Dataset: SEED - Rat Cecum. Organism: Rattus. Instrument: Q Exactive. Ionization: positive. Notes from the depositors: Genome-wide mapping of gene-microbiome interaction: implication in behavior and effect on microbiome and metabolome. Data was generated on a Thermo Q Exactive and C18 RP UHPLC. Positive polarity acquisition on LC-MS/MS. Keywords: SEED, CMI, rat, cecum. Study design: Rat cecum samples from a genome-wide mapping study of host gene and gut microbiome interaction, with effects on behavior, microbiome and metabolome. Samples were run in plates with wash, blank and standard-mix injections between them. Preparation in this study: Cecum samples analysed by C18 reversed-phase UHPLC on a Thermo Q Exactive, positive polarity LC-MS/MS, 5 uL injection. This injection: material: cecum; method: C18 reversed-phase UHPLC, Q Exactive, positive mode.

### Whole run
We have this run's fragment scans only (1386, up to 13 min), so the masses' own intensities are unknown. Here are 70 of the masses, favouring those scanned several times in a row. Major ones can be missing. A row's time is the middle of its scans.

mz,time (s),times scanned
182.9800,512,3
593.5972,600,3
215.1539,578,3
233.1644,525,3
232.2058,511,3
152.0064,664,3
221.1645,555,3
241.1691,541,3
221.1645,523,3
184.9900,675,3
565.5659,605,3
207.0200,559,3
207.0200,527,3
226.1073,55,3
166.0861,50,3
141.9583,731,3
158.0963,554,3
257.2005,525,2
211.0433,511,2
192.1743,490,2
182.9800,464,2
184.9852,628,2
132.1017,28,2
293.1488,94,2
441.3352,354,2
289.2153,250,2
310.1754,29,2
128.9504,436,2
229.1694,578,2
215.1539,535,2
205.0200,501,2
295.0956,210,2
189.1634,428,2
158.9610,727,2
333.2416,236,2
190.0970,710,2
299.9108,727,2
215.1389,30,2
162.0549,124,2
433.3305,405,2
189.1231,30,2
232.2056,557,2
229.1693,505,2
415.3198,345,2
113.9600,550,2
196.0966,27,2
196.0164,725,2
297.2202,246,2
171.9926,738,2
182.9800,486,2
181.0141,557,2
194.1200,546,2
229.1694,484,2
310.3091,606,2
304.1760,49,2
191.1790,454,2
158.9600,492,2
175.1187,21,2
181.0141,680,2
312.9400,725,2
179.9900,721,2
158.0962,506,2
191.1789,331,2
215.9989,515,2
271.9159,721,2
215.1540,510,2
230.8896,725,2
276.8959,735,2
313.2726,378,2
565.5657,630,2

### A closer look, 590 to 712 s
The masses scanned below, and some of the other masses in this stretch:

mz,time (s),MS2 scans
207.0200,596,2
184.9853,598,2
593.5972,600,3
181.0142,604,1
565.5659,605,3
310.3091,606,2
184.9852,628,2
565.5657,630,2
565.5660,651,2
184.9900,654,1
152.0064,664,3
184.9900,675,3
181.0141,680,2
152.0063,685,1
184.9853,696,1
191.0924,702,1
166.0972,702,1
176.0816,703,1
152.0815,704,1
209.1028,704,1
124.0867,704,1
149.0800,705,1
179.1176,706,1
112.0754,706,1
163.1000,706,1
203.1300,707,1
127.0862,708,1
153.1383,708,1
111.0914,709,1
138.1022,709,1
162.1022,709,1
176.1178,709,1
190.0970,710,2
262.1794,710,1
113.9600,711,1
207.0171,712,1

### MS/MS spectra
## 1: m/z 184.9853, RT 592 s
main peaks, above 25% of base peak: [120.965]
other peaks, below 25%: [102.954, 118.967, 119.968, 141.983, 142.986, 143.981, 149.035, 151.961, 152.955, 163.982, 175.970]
Likely inorganic or metal-containing ion. Confidence 0.80.

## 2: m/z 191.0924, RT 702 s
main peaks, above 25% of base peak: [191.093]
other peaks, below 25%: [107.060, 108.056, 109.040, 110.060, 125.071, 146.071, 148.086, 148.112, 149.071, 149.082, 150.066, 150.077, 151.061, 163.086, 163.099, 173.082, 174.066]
Composition C9H11N4O+; not identified further. Confidence 1.00.
Assigned peaks:
107.060: C6H7N2+
108.056: C5H6N3+
109.040: C5H5N2O+
125.071: C6H9N2O+
146.071: C8H8N3+
148.086: C8H10N3+
149.071: C8H9N2O+
149.082: C7H9N4+
150.066: C7H8N3O+
151.061: C6H7N4O+
173.082: C9H9N4+
174.066: C9H8N3O+
191.093: C9H11N4O+ (precursor)

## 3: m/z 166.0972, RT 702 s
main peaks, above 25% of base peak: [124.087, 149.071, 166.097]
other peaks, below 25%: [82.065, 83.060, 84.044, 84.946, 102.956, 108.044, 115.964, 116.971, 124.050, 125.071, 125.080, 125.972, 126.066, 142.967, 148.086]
Composition C8H12N3O+; not identified further. Confidence 1.00.
Assigned peaks:
82.065: C5H8N+
83.060: C4H7N2+
84.044: C4H6NO+
108.044: C6H6NO+
124.050: C5H6N3O+
124.087: C6H10N3+
125.071: C6H9N2O+
126.066: C5H8N3O+
148.086: C8H10N3+
149.071: C8H9N2O+
166.097: C8H12N3O+ (precursor)

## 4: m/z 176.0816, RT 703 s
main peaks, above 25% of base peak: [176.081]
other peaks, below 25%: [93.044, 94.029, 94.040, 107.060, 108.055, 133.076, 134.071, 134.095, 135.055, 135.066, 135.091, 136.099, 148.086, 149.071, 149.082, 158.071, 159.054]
Composition C9H10N3O+; not identified further. Confidence 0.99.
Assigned peaks:
93.044: C5H5N2+
94.029: C5H4NO+
94.040: C4H4N3+
107.060: C6H7N2+
108.055: C5H6N3+
133.076: C8H9N2+
134.071: C7H8N3+
135.055: C7H7N2O+
148.086: C8H10N3+
149.071: C8H9N2O+
158.071: C9H8N3+
176.081: C9H10N3O+ (precursor)

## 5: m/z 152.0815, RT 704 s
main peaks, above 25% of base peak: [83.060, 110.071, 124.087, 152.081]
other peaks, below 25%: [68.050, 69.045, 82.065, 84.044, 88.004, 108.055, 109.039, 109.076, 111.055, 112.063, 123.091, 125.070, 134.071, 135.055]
Composition C7H10N3O+; not identified further. Confidence 1.00.
Assigned peaks:
68.050: C4H6N+
69.045: C3H5N2+
82.065: C5H8N+
83.060: C4H7N2+
84.044: C4H6NO+
108.055: C5H6N3+
109.039: C5H5N2O+
109.076: C6H9N2+
110.071: C5H8N3+
111.055: C5H7N2O+
124.087: C6H10N3+
125.070: C6H9N2O+
134.071: C7H8N3+
135.055: C7H7N2O+
152.081: C7H10N3O+ (precursor)

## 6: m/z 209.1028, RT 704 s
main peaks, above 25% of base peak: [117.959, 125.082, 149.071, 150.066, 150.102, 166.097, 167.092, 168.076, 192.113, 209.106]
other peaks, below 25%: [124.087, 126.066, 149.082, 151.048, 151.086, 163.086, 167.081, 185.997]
Composition C9H13N4O2+; not identified further. Confidence 0.99.
Assigned peaks:
124.087: C6H10N3+
125.082: C5H9N4+
126.066: C5H8N3O+
149.071: C8H9N2O+
149.082: C7H9N4+
150.066: C7H8N3O+
150.102: C8H12N3+
151.086: C8H11N2O+
166.097: C8H12N3O+
167.081: C8H11N2O2+
167.092: C7H11N4O+
168.076: C7H10N3O2+

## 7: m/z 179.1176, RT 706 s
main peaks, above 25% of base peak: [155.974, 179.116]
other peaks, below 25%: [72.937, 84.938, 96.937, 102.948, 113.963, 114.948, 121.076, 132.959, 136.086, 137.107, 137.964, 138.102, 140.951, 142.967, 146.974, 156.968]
Low-mass fragments fit 138.102 C7H12N3+, 137.107 C8H13N2+, 121.076 C7H9N2+.

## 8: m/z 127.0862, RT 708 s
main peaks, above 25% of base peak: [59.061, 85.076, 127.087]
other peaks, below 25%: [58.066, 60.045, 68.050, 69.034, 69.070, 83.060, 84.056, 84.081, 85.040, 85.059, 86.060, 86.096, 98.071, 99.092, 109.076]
Composition C6H11N2O+; not identified further. Confidence 1.00.
Assigned peaks:
58.066: C3H8N+
59.061: C2H7N2+
60.045: C2H6NO+
68.050: C4H6N+
69.034: C4H5O+
69.070: C5H9+
83.060: C4H7N2+
84.081: C5H10N+
85.040: C3H5N2O+
85.076: C4H9N2+
86.060: C4H8NO+
99.092: C5H11N2+
109.076: C6H9N2+
127.087: C6H11N2O+ (precursor)

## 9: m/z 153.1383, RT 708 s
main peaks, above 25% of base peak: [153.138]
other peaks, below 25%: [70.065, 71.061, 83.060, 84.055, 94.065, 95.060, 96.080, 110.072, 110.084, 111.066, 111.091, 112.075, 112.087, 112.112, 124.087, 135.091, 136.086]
Composition C9H17N2+; not identified further. Confidence 0.98.
Assigned peaks:
70.065: C4H8N+
71.061: C3H7N2+
83.060: C4H7N2+
94.065: C6H8N+
95.060: C5H7N2+
96.080: C6H10N+
111.091: C6H11N2+
112.112: C7H14N+
153.138: C9H17N2+ (precursor)

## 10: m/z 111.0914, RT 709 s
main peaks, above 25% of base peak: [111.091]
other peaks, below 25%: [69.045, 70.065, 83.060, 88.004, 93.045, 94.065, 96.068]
Composition C6H11N2+; not identified further. Confidence 1.00.
Assigned peaks:
69.045: C3H5N2+
70.065: C4H8N+
83.060: C4H7N2+
111.091: C6H11N2+ (precursor)

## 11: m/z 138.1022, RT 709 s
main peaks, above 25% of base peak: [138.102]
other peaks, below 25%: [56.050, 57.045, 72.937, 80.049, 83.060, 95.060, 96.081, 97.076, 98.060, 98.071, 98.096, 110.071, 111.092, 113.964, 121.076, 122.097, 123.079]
Composition C7H12N3+; not identified further. Confidence 1.00.
Assigned peaks:
56.050: C3H6N+
57.045: C2H5N2+
80.049: C5H6N+
83.060: C4H7N2+
95.060: C5H7N2+
96.081: C6H10N+
97.076: C5H9N2+
98.071: C4H8N3+
98.096: C6H12N+
110.071: C5H8N3+
111.092: C6H11N2+
121.076: C7H9N2+
138.102: C7H12N3+ (precursor)

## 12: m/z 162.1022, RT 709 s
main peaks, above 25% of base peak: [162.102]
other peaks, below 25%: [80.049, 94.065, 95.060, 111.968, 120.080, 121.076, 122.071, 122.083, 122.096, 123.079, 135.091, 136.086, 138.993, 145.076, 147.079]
Composition C9H12N3+; not identified further. Confidence 0.96.
Assigned peaks:
80.049: C5H6N+
94.065: C6H8N+
95.060: C5H7N2+
120.080: C8H10N+
121.076: C7H9N2+
122.071: C6H8N3+
122.083: C7H10N2+•
122.096: C8H12N+
123.079: C6H9N3+•
135.091: C8H11N2+
136.086: C7H10N3+
145.076: C9H9N2+
147.079: C8H9N3+•
162.102: C9H12N3+ (precursor)

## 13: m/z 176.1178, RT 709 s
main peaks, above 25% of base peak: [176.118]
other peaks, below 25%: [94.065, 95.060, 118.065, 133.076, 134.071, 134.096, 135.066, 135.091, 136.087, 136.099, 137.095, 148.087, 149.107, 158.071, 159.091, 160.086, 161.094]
Composition C10H14N3+; not identified further. Confidence 0.99.
Assigned peaks:
94.065: C6H8N+
95.060: C5H7N2+
118.065: C8H8N+
133.076: C8H9N2+
134.071: C7H8N3+
134.096: C9H12N+
135.091: C8H11N2+
136.087: C7H10N3+
136.099: C8H12N2+•
137.095: C7H11N3+•
148.087: C8H10N3+
149.107: C9H13N2+
159.091: C10H11N2+
160.086: C9H10N3+
161.094: C9H11N3+•
176.118: C10H14N3+ (precursor)

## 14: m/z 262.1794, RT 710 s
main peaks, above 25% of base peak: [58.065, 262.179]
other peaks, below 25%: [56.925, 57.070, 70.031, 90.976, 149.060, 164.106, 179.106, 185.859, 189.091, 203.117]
Composition C16H24NO2+; not identified further. Confidence 1.00.
Assigned peaks:
57.070: C4H9+
58.065: C3H8N+
149.060: C9H9O2+
164.106: C10H14NO+
179.106: C11H15O2+
189.091: C12H13O2+
262.179: C16H24NO2+ (precursor)

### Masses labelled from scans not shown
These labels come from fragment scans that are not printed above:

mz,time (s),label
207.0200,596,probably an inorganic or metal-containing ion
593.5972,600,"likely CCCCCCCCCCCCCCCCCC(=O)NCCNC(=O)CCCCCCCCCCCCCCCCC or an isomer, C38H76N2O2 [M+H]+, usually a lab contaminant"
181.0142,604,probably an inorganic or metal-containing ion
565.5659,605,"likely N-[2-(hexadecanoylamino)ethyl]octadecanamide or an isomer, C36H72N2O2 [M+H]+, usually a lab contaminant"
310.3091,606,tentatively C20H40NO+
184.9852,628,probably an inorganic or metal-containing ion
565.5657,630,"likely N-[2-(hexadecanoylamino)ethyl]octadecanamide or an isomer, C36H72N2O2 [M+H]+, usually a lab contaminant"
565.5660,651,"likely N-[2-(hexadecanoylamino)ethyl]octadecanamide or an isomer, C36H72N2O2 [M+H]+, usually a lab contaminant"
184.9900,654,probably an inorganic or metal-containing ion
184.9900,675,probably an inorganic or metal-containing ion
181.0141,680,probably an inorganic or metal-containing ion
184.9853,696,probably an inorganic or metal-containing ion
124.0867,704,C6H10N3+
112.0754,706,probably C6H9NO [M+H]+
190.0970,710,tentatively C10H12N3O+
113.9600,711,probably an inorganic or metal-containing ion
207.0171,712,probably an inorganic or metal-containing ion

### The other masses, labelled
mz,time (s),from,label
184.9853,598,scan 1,probably an inorganic or metal-containing ion
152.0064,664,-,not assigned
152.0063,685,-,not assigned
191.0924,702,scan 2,C9H11N4O+
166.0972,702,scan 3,C8H12N3O+
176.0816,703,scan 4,C9H10N3O+
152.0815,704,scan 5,C7H10N3O+
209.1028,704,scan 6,C9H13N4O2+
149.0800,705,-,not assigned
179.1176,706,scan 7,not assigned
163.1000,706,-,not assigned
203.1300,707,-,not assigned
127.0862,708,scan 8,C6H11N2O+
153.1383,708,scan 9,C9H17N2+
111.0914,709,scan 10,C6H11N2+
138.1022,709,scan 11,C7H12N3+
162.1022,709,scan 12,C9H12N3+
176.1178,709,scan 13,C10H14N3+
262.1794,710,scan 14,C16H24NO2+